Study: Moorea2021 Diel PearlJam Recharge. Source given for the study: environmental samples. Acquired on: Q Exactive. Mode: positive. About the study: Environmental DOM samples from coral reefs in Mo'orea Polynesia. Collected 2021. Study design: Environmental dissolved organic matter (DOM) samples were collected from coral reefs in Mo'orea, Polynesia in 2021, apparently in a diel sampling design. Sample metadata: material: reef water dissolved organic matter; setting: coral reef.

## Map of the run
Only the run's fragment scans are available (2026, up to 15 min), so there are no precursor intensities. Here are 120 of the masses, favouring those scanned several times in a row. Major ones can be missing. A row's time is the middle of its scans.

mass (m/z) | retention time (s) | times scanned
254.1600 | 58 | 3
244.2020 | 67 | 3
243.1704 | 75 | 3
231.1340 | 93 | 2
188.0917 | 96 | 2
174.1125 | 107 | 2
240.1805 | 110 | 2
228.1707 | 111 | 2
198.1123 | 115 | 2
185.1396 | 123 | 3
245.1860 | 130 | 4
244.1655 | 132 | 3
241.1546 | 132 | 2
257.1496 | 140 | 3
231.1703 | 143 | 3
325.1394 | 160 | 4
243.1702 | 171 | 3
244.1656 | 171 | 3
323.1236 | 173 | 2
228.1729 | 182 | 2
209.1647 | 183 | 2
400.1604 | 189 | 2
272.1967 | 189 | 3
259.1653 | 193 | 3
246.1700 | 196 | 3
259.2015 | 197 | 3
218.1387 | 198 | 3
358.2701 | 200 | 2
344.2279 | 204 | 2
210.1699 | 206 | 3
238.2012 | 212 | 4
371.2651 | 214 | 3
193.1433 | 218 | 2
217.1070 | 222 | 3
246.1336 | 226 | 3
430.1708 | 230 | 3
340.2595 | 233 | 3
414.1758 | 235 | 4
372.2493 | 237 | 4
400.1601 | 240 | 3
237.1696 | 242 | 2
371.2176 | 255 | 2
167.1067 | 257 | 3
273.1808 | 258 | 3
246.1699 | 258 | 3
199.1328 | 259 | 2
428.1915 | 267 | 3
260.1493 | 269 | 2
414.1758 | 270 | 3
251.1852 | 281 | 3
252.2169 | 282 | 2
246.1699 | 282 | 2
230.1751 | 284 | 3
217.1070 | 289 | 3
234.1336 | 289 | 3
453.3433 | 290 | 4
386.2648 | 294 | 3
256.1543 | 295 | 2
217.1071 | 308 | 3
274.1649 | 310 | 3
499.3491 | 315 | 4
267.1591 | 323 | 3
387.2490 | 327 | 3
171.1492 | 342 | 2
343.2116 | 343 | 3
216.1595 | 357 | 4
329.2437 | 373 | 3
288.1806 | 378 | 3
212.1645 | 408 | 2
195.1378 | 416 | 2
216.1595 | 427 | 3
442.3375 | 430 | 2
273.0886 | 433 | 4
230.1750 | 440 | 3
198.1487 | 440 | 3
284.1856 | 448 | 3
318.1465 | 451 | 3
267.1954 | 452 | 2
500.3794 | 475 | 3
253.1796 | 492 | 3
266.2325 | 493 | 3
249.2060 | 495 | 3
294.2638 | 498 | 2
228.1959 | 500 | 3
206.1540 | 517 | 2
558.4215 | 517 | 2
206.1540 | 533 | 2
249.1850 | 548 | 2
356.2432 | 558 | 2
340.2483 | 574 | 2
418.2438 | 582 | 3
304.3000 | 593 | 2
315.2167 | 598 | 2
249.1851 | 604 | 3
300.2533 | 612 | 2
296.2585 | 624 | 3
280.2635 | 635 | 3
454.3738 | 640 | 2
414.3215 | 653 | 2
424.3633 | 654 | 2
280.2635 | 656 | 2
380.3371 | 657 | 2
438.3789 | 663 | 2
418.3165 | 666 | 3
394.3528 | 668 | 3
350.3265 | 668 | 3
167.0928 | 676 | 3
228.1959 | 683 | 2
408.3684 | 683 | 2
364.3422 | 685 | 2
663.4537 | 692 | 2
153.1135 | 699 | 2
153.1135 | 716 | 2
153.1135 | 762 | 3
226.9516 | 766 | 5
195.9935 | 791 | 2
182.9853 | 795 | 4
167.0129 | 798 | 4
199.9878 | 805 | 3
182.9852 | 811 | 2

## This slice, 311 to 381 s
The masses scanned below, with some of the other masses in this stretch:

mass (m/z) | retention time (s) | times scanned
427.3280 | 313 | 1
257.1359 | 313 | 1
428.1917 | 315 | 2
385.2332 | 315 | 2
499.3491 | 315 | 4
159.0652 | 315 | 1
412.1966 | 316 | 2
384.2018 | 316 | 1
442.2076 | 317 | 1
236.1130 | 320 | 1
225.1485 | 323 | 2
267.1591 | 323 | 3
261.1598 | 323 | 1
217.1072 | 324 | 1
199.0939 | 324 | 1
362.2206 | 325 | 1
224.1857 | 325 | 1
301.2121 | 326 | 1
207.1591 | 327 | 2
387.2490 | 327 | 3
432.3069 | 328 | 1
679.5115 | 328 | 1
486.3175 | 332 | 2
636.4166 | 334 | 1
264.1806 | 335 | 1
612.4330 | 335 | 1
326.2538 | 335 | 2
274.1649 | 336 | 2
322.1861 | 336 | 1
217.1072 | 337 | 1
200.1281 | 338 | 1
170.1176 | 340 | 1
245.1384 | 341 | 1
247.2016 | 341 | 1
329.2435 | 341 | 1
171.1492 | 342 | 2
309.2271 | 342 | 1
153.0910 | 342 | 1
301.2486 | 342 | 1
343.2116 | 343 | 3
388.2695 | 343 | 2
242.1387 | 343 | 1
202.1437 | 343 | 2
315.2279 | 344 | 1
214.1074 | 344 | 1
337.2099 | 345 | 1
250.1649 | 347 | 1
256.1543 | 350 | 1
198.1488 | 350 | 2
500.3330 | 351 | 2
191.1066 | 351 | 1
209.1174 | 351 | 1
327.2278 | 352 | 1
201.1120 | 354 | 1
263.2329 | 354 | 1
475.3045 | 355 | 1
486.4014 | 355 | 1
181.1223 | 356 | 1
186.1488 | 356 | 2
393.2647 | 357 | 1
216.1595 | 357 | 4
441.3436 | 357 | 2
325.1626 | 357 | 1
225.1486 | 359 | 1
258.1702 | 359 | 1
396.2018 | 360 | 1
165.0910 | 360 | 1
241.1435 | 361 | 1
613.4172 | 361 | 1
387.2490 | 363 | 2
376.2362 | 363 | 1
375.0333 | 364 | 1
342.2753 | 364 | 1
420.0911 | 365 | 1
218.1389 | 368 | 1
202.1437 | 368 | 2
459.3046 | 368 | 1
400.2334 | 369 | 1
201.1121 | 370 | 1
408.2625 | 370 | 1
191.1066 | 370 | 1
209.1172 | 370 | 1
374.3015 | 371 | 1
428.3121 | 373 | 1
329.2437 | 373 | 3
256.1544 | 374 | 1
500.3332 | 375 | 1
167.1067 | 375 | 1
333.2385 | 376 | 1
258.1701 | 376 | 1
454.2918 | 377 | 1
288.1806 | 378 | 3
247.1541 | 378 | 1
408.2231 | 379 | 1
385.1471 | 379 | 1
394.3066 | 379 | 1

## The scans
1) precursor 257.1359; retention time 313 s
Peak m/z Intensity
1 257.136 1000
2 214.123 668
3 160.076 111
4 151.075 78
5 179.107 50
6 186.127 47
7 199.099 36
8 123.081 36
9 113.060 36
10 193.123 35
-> Ion formula C11H22NaO5+; adduct and structure open. Another ion of the same compound would help confirm this.

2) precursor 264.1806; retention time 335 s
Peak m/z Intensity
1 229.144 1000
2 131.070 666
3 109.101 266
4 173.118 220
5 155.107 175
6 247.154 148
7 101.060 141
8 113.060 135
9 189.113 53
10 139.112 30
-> C12H26NO5+; most likely C12H22O5 as [M+NH4]+. No structure assigned. This scan alone may not settle the call.
Assigned peaks: 247.154: C12H23O5+; 229.144: C12H21O4+; 189.113: C9H17O4+; 173.118: C9H17O3+; 155.107: C9H15O2+; 131.070: C6H11O3+; 113.060: C6H9O2+; 109.101: C8H13+; 101.060: C5H9O2+

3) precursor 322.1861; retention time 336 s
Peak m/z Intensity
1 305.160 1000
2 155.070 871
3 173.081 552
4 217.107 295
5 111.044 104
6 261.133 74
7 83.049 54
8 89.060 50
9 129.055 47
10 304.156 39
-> Tentatively 1,4,7,10,13-pentaoxacyclononadecane-14,19-dione, O=C1CCCCC(=O)OCCOCCOCCOCCO1 (C14H24O7, [M+NH4]+).
Ranked candidates for C14H24O7 [M+NH4]+: 1,4,7,10,13-pentaoxacyclononadecane-14,19-dione, O=C1CCCCC(=O)OCCOCCOCCOCCO1 52%; other 48%
Assigned peaks: 305.160: C14H25O7+; 261.133: C12H21O6+; 217.107: C10H17O5+; 173.081: C8H13O4+; 155.070: C8H11O3+; 129.055: C6H9O3+; 111.044: C6H7O2+; 89.060: C4H9O2+; 83.049: C5H7O+

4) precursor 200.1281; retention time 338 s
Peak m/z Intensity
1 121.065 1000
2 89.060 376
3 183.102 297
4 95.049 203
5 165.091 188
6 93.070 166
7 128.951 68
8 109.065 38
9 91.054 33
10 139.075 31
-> Tentatively 2-(2-phenoxyethoxy)ethanol, OCCOCCOc1ccccc1 (C10H14O3, [M+NH4]+).
Ranked candidates for C10H14O3 [M+NH4]+: 2-(2-phenoxyethoxy)ethanol, OCCOCCOc1ccccc1 66%; other 34%
Assigned peaks: 183.102: C10H15O3+; 165.091: C10H13O2+; 121.065: C8H9O+; 95.049: C6H7O+; 93.070: C7H9+; 89.060: C4H9O2+

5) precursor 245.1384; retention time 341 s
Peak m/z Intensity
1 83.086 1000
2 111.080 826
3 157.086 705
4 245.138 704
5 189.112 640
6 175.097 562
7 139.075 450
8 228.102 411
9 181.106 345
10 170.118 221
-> C12H21O5+; most likely C12H20O5 as [M+H]+. No structure assigned.
Assigned peaks: 245.138: C12H21O5+ precursor; 189.112: C9H17O4+; 175.097: C8H15O4+; 157.086: C8H13O3+; 139.075: C8H11O2+; 111.080: C7H11O+; 83.086: C6H11+

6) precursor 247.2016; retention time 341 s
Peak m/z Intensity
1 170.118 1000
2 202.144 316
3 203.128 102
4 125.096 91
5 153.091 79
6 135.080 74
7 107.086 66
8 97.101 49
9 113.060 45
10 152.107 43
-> Ion formula probably C12H27N2O3+.
Assigned peaks: 202.144: C10H20NO3+; 170.118: C9H16NO2+; 152.107: C9H14NO+; 135.080: C9H11O+; 125.096: C8H13O+; 113.060: C6H9O2+; 107.086: C8H11+; 97.101: C7H13+

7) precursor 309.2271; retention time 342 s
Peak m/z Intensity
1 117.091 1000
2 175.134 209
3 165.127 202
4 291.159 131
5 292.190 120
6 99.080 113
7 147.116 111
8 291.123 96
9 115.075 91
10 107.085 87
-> Ion formula probably C15H33O6+.
Ranked candidates for C15H32O6 [M+H]+: PPG (5), CC(O)COC(C)COC(C)COC(C)COC(C)CO 19%; CC(O)COC(C)COCC(C)OCC(C)OCC(C)O 7%; CC(O)COCC(C)OC(C)COCC(C)OC(C)CO 4%; other 70%
Assigned peaks: 175.134: C9H19O3+; 165.127: C11H17O+; 147.116: C11H15+; 117.091: C6H13O2+; 115.075: C6H11O2+; 107.085: C8H11+; 99.080: C6H11O+

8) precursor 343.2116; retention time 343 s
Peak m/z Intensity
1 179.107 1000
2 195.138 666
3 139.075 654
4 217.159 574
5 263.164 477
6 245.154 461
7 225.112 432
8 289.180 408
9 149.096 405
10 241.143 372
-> C18H31O6+; most likely C18H30O6 as [M+H]+. No structure assigned.
Assigned peaks: 289.180: C18H25O3+; 263.164: C16H23O3+; 245.154: C16H21O2+; 241.143: C13H21O4+; 225.112: C12H17O4+; 217.159: C15H21O+; 195.138: C12H19O2+; 179.107: C11H15O2+; 149.096: C10H13O+; 139.075: C8H11O2+

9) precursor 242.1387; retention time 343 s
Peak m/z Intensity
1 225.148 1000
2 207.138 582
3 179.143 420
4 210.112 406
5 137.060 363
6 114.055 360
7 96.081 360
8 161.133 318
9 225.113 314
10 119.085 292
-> Ion formula probably C12H20NO4+.
Assigned peaks: 210.112: C11H16NO3+; 137.060: C8H9O2+; 119.085: C9H11+; 114.055: C5H8NO2+; 96.081: C6H10N+

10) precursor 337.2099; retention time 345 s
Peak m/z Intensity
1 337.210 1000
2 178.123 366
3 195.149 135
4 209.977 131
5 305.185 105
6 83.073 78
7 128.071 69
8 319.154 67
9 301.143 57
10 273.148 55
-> Low-mass fragments fit 128.071 C6H10NO2+. Formula: undetermined. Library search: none.

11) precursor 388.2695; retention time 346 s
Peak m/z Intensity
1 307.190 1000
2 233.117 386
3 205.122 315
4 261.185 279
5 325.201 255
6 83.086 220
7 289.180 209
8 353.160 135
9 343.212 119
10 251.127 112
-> C20H38NO6+; most likely C20H34O6 as [M+NH4]+. No structure assigned.
Assigned peaks: 343.212: C18H31O6+; 325.201: C18H29O5+; 307.190: C18H27O4+; 289.180: C18H25O3+; 261.185: C17H25O2+; 205.122: C13H17O2+; 83.086: C6H11+

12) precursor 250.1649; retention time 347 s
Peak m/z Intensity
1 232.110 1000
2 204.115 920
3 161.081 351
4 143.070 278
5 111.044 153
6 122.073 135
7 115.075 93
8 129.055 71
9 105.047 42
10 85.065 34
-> Ion formula C11H24NO5+; adduct and structure open. Another ion of the same compound would help confirm this. Some main peaks are unassigned, so the spectrum may be mixed.

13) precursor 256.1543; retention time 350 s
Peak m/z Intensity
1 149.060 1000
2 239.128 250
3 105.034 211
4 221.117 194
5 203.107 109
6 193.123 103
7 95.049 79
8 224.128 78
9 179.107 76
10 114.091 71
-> Ion formula C13H22NO4+; adduct and structure open. Possibly formed in the source. Some main peaks are unassigned, so the spectrum may be mixed.

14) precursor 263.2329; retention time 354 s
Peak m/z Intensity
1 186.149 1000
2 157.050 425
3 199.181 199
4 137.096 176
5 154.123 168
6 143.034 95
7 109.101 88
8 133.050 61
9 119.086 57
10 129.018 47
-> Formula: undetermined. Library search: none.

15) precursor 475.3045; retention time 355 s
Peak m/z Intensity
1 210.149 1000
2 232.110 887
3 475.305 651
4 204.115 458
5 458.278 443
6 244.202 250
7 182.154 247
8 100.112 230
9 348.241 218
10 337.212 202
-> Precursor loses NH3 to 458.278. Formula candidates: C22H44N4O5P+ 0.75; C27H40N4NaO2+ 0.15; C24H44KN4O3+ 0.10. The first would be C22H43N4O5P as [M+H]+. Under C22H44N4O5P+: fragment formulas: 458.278 C22H41N3O5P+, 348.241 C16H35N3O3P+, 244.202 C12H26N3O2+, 232.110 C10H19NO3P+, 210.149 C12H20NO2+, 182.154 C11H20NO+, 100.112 C6H14N+. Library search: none.

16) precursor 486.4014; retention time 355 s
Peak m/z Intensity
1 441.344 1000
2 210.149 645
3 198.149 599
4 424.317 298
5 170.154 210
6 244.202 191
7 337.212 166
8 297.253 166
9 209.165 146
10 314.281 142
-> Ion formula probably C25H52N5O4+.
Assigned peaks: 441.344: C23H45N4O4+; 314.281: C17H36N3O2+; 297.253: C17H33N2O2+; 244.202: C12H26N3O2+; 210.149: C12H20NO2+; 209.165: C12H21N2O+; 198.149: C11H20NO2+; 170.154: C10H20NO+

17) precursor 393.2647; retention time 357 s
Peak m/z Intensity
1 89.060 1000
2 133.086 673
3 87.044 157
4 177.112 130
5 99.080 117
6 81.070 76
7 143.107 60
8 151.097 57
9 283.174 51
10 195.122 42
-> Low-mass fragments fit 151.097 C6H15O4+, 143.107 C8H15O2+, 133.086 C6H13O3+, 99.080 C6H11O+, 89.060 C4H9O2+, 87.044 C4H7O2+, 81.070 C6H9+. Possible markers: 133.086 (polyethylene glycol unit), 89.060 (polyethylene glycol unit). Formula candidates: C23H37O5+ 0.32. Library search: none.

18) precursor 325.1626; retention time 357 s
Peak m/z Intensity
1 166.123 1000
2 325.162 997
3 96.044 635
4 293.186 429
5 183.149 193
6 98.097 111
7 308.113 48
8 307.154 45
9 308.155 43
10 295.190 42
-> Ion formula probably C15H26NaO6+. This spectrum alone may not be enough to confirm it. Some main peaks are unassigned, so the spectrum may be mixed.

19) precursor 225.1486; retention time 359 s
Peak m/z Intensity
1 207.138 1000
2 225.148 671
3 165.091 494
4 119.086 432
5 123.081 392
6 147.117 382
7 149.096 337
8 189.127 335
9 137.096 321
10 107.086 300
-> C13H21O3+; most likely C13H20O3 as [M+H]+. No structure assigned.
Assigned peaks: 225.148: C13H21O3+ precursor; 207.138: C13H19O2+; 189.127: C13H17O+; 165.091: C10H13O2+; 149.096: C10H13O+; 147.117: C11H15+; 137.096: C9H13O+; 123.081: C8H11O+; 119.086: C9H11+; 107.086: C8H11+

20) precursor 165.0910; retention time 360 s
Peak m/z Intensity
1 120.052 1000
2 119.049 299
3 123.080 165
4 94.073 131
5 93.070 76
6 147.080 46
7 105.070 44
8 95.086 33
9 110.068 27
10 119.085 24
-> Ion formula C10H13O2+; adduct and structure open. Possibly formed in the source.

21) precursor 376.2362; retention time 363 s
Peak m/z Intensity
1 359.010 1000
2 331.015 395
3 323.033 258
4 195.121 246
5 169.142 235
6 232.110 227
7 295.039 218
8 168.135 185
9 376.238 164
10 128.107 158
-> Low-mass fragments fit 128.107 C7H14NO+. Formula: undetermined. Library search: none.

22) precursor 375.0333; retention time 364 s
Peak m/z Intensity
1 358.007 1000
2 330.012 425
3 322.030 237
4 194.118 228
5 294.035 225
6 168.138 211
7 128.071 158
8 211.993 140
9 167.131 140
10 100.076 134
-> Precursor loses NH3 to 358.007, CH3NO to 330.012. Formula candidates: C15H17Cl2N2O3S+ 0.66. The first would be C15H16Cl2N2O3S as [M+H]+. Under C15H17Cl2N2O3S+: peaks explained: 358.007 C15H14Cl2NO3S+, 330.012 C14H14Cl2NO2S+, 294.035 C14H13ClNO2S+, 211.993 C9H7ClNOS+, 194.118 C11H16NO2+, 128.071 C6H10NO2+, 100.076 C5H10NO+. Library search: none.

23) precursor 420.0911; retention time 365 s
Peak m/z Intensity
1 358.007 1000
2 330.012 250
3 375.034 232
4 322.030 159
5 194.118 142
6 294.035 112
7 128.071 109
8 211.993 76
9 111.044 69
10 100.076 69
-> Precursor loses C2H7N to 375.034. Low-mass fragments fit 128.071 C6H10NO2+, 111.044 C6H7O2+, 100.076 C5H10NO+. Formula candidates: C17H24Cl2N3O3S+ 0.28. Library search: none.

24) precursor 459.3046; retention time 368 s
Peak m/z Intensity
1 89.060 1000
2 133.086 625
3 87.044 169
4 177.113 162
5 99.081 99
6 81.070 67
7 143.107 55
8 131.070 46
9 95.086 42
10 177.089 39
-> Low-mass fragments fit 143.107 C8H15O2+, 133.086 C6H13O3+, 99.081 C6H11O+, 89.060 C4H9O2+, 87.044 C4H7O2+, 81.070 C6H9+. Possible markers: 133.086 (polyethylene glycol unit), 89.060 (polyethylene glycol unit). Formula: undetermined. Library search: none.

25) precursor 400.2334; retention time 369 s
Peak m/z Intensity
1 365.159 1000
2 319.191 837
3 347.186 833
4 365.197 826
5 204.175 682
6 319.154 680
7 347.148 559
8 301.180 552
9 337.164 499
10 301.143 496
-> Ion formula C20H34NO7+; adduct and structure open.
Assigned peaks: 365.197: C20H29O6+; 347.186: C20H27O5+; 337.164: C18H25O6+; 319.191: C19H27O4+; 319.154: C18H23O5+; 301.180: C19H25O3+; 301.143: C18H21O4+; 204.175: C14H22N+

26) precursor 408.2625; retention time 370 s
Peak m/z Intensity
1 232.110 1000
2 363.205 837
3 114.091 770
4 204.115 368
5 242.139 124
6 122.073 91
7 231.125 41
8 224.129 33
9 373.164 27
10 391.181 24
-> Precursor loses C2H7N to 363.205. Low-mass fragments fit 114.091 C6H12NO+. Formula: undetermined. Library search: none.

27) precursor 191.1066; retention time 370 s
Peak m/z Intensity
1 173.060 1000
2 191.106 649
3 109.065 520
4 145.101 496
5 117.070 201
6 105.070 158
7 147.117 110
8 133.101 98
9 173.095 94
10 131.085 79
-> Ion formula C12H15O2+; adduct and structure open.
Assigned peaks: 191.106: C12H15O2+ precursor; 147.117: C11H15+; 145.101: C11H13+; 133.101: C10H13+; 131.085: C10H11+; 117.070: C9H9+; 109.065: C7H9O+; 105.070: C8H9+

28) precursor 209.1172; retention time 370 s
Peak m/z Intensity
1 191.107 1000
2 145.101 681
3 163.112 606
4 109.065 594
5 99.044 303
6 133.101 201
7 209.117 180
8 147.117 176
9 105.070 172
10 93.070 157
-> Level 3: related to the [M+H]+ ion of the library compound, CC(C(=O)O)=C1CCC2(C)CCC(=O)C(C)C2C1=O, with -C3H4O (-56.0262 Da). Ion C12H17O3+, neutral C12H16O3. The formula is firmer than the structure.
Assigned peaks: 209.117: C12H17O3+ precursor; 191.107: C12H15O2+; 163.112: C11H15O+; 147.117: C11H15+; 145.101: C11H13+; 133.101: C10H13+; 109.065: C7H9O+; 105.070: C8H9+; 93.070: C7H9+

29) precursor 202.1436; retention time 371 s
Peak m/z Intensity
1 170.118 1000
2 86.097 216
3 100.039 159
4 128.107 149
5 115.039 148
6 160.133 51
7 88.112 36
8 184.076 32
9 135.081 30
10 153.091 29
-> Ion formula C10H20NO3+; adduct and structure open.
Assigned peaks: 170.118: C9H16NO2+; 160.133: C8H18NO2+; 128.107: C7H14NO+; 115.039: C5H7O3+; 100.039: C4H6NO2+; 86.097: C5H12N+

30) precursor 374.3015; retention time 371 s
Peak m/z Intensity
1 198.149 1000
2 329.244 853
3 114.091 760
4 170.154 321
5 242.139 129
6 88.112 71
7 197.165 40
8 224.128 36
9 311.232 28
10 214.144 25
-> Ion formula probably C19H40N3O4+.
Assigned peaks: 329.244: C17H33N2O4+; 198.149: C11H20NO2+; 170.154: C10H20NO+; 114.091: C6H12NO+; 88.112: C5H14N+

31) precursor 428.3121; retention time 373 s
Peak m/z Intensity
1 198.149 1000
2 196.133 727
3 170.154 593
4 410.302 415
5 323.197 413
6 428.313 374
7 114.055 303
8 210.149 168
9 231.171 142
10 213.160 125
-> C22H42N3O5+; most likely C22H41N3O5 as [M+H]+. No structure assigned. Class: Fatty Acyls.
Assigned peaks: 428.313: C22H42N3O5+ precursor; 410.302: C22H40N3O4+; 231.171: C11H23N2O3+; 213.160: C11H21N2O2+; 210.149: C12H20NO2+; 198.149: C11H20NO2+; 196.133: C11H18NO2+; 170.154: C10H20NO+; 114.055: C5H8NO2+

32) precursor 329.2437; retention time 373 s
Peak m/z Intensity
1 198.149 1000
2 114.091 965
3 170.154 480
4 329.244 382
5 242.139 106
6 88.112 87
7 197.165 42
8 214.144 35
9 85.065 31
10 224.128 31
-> Ion formula C17H33N2O4+; adduct and structure open. Class: Fatty Acyls.
Assigned peaks: 329.244: C17H33N2O4+ precursor; 242.139: C12H20NO4+; 198.149: C11H20NO2+; 197.165: C11H21N2O+; 170.154: C10H20NO+; 114.091: C6H12NO+; 88.112: C5H14N+

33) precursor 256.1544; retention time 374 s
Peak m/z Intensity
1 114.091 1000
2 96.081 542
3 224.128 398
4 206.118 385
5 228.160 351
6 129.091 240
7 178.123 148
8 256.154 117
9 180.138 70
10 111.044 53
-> Ion formula C13H22NO4+; adduct and structure open. Class: Fatty Acyls.
Assigned peaks: 256.154: C13H22NO4+ precursor; 228.160: C12H22NO3+; 224.128: C12H18NO3+; 206.118: C12H16NO2+; 180.138: C11H18NO+; 178.123: C11H16NO+; 129.091: C7H13O2+; 114.091: C6H12NO+; 111.044: C6H7O2+; 96.081: C6H10N+

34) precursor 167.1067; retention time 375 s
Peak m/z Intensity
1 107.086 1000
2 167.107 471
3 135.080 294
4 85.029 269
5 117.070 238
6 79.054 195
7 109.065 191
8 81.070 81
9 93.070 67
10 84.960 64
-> C10H15O2+; most likely C10H14O2 as [M+H]+. No structure assigned.
Ranked candidates for C10H14O2 [M+H]+: methyl 3-cyclohexylprop-2-ynoate, COC(=O)C#CC1CCCCC1 7%; 3-methoxy-3a,4,5,6,7,7a-hexahydroinden-1-one, COC1=CC(=O)C2CCCCC12 6%; other 87%
Assigned peaks: 167.107: C10H15O2+ precursor; 135.080: C9H11O+; 117.070: C9H9+; 109.065: C7H9O+; 107.086: C8H11+; 93.070: C7H9+; 85.029: C4H5O2+; 81.070: C6H9+; 79.054: C6H7+

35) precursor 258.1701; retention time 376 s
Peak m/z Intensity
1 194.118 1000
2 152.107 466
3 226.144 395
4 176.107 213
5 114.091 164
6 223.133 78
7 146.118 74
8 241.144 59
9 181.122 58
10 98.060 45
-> Ion formula C13H24NO4+; adduct and structure open. Class: Fatty Acyls.
Assigned peaks: 241.144: C13H21O4+; 226.144: C12H20NO3+; 223.133: C13H19O3+; 194.118: C11H16NO2+; 181.122: C11H17O2+; 176.107: C11H14NO+; 152.107: C9H14NO+; 146.118: C7H16NO2+; 114.091: C6H12NO+; 98.060: C5H8NO+

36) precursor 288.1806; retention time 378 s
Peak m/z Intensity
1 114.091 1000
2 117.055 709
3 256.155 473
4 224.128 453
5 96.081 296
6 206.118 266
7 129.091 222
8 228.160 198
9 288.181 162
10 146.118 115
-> Ion formula C14H26NO5+; adduct and structure open. Class: Fatty Acyls.
Assigned peaks: 288.181: C14H26NO5+ precursor; 256.155: C13H22NO4+; 228.160: C12H22NO3+; 224.128: C12H18NO3+; 206.118: C12H16NO2+; 146.118: C7H16NO2+; 129.091: C7H13O2+; 117.055: C5H9O3+; 114.091: C6H12NO+; 96.081: C6H10N+

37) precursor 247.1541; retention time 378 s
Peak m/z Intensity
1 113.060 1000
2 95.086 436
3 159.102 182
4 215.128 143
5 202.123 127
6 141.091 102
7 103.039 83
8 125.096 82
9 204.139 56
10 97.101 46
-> C12H23O5+; most likely C12H22O5 as [M+H]+. No structure assigned.
Assigned peaks: 215.128: C11H19O4+; 159.102: C8H15O3+; 141.091: C8H13O2+; 125.096: C8H13O+; 113.060: C6H9O2+; 103.039: C4H7O3+; 97.101: C7H13+; 95.086: C7H11+

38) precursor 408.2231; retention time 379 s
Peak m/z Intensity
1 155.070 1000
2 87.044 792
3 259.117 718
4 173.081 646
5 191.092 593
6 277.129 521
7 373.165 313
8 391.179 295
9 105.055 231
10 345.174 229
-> C18H34NO9+; most likely C18H30O9 as [M+NH4]+. No structure assigned.
Assigned peaks: 277.129: C12H21O7+; 259.117: C12H19O6+; 191.092: C8H15O5+; 173.081: C8H13O4+; 155.070: C8H11O3+; 105.055: C4H9O3+; 87.044: C4H7O2+

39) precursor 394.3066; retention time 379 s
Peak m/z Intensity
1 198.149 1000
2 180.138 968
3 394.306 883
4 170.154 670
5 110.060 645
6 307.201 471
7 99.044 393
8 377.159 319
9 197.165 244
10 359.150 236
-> Ion formula C22H40N3O3+; adduct and structure open.
Assigned peaks: 394.306: C22H40N3O3+ precursor; 307.201: C17H27N2O3+; 198.149: C11H20NO2+; 197.165: C11H21N2O+; 180.138: C11H18NO+; 170.154: C10H20NO+; 110.060: C6H8NO+; 99.044: C5H7O2+

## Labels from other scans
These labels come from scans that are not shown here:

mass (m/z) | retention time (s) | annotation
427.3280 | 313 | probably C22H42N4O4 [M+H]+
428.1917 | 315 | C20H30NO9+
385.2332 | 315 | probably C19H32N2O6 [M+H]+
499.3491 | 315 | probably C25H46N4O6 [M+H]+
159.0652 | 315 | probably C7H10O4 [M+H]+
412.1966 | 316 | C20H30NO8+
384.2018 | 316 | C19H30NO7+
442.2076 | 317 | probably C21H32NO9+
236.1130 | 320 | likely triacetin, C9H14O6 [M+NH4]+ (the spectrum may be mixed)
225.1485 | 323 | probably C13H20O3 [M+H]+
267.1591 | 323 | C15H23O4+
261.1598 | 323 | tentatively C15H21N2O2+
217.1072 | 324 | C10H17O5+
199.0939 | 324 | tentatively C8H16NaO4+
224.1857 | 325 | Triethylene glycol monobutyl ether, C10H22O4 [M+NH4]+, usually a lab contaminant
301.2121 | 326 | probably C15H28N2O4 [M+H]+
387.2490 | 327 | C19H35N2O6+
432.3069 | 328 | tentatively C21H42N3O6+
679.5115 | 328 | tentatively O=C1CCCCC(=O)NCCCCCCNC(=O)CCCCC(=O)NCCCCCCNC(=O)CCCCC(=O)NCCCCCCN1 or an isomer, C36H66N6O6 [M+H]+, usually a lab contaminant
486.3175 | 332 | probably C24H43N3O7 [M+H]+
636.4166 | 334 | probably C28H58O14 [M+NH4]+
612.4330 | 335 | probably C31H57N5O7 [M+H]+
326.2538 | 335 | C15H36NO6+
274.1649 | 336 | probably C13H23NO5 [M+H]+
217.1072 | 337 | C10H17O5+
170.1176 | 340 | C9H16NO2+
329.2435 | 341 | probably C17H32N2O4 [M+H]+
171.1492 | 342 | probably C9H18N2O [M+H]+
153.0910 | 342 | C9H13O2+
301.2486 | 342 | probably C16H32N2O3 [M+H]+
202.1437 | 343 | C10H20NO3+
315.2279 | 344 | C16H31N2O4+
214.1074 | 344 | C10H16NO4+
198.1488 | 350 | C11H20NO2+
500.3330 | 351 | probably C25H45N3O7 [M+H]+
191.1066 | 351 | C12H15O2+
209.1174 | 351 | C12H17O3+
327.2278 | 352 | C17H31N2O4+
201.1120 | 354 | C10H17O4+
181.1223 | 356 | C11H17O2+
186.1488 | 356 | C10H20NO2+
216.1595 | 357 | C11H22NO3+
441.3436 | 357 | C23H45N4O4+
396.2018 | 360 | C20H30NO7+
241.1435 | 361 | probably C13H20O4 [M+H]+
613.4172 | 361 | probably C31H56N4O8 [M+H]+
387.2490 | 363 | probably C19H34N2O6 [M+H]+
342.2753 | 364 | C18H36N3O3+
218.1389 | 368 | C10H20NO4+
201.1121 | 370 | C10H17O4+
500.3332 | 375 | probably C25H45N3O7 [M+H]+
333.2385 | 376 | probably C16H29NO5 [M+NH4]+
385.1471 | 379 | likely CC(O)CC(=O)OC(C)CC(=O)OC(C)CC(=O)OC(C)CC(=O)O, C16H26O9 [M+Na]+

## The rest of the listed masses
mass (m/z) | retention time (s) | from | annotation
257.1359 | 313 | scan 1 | probably C11H22NaO5+
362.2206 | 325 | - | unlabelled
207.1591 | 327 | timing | probably [M+H]+ of the molecule that gives 224.1857 (Triethylene glycol monobutyl ether), usually a lab contaminant
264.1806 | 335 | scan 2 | probably C12H22O5 [M+NH4]+
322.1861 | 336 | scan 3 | tentatively 1,4,7,10,13-pentaoxacyclononadecane-14,19-dione, C14H24O7 [M+NH4]+, usually a lab contaminant
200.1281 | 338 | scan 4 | tentatively 2-(2-phenoxyethoxy)ethanol, C10H14O3 [M+NH4]+, usually a lab contaminant
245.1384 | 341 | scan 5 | probably C12H20O5 [M+H]+
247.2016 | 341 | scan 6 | tentatively C12H27N2O3+
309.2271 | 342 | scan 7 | tentatively C15H33O6+
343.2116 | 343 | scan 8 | probably C18H30O6 [M+H]+
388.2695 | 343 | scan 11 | probably C20H34O6 [M+NH4]+
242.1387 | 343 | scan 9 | tentatively C12H20NO4+
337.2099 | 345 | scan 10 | unlabelled
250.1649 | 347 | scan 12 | probably C11H24NO5+ (the spectrum may be mixed)
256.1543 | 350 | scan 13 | probably C13H22NO4+ (the spectrum may be mixed)
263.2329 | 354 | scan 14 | unlabelled
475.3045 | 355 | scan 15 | unlabelled
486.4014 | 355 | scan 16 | tentatively C25H52N5O4+
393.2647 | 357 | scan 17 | unlabelled
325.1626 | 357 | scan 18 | tentatively C15H26NaO6+ (the spectrum may be mixed)
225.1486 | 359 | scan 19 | probably C13H20O3 [M+H]+
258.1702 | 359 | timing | probably [M+NH4]+ of the molecule that gives 241.1435 (C13H20O4)
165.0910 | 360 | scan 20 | probably C10H13O2+
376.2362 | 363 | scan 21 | unlabelled
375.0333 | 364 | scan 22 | unlabelled
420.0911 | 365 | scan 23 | unlabelled
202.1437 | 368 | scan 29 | C10H20NO3+
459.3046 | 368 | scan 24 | unlabelled
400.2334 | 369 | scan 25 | C20H34NO7+
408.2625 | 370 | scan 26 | unlabelled
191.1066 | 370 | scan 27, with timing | probably [M+H-H2O]+ of the molecule that gives 209.1172 (C12H16O3)
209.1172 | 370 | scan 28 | probably C12H16O3 [M+H]+
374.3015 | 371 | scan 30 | tentatively C19H40N3O4+
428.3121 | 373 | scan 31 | probably C22H41N3O5 [M+H]+
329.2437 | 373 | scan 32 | C17H33N2O4+
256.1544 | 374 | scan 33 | C13H22NO4+
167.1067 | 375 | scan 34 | probably C10H14O2 [M+H]+
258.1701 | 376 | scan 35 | C13H24NO4+
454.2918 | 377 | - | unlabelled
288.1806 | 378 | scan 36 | C14H26NO5+
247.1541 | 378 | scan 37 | probably C12H22O5 [M+H]+
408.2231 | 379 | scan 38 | probably C18H30O9 [M+NH4]+
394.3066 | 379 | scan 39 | C22H40N3O3+

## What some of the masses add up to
- At 325 s, 2 masses probably come from one molecule, Triethylene glycol monobutyl ether (C10H22O4), usually a lab contaminant: 224.1857 [M+NH4]+ and 207.1591 [M+H]+.
- At 361 s, 2 masses probably come from one molecule, C13H20O4: 241.1435 [M+H]+ and 258.1702 [M+NH4]+.
- At 370 s, 2 masses probably come from one molecule, C12H16O3: 209.1172 [M+H]+ and 191.1066 [M+H-H2O]+.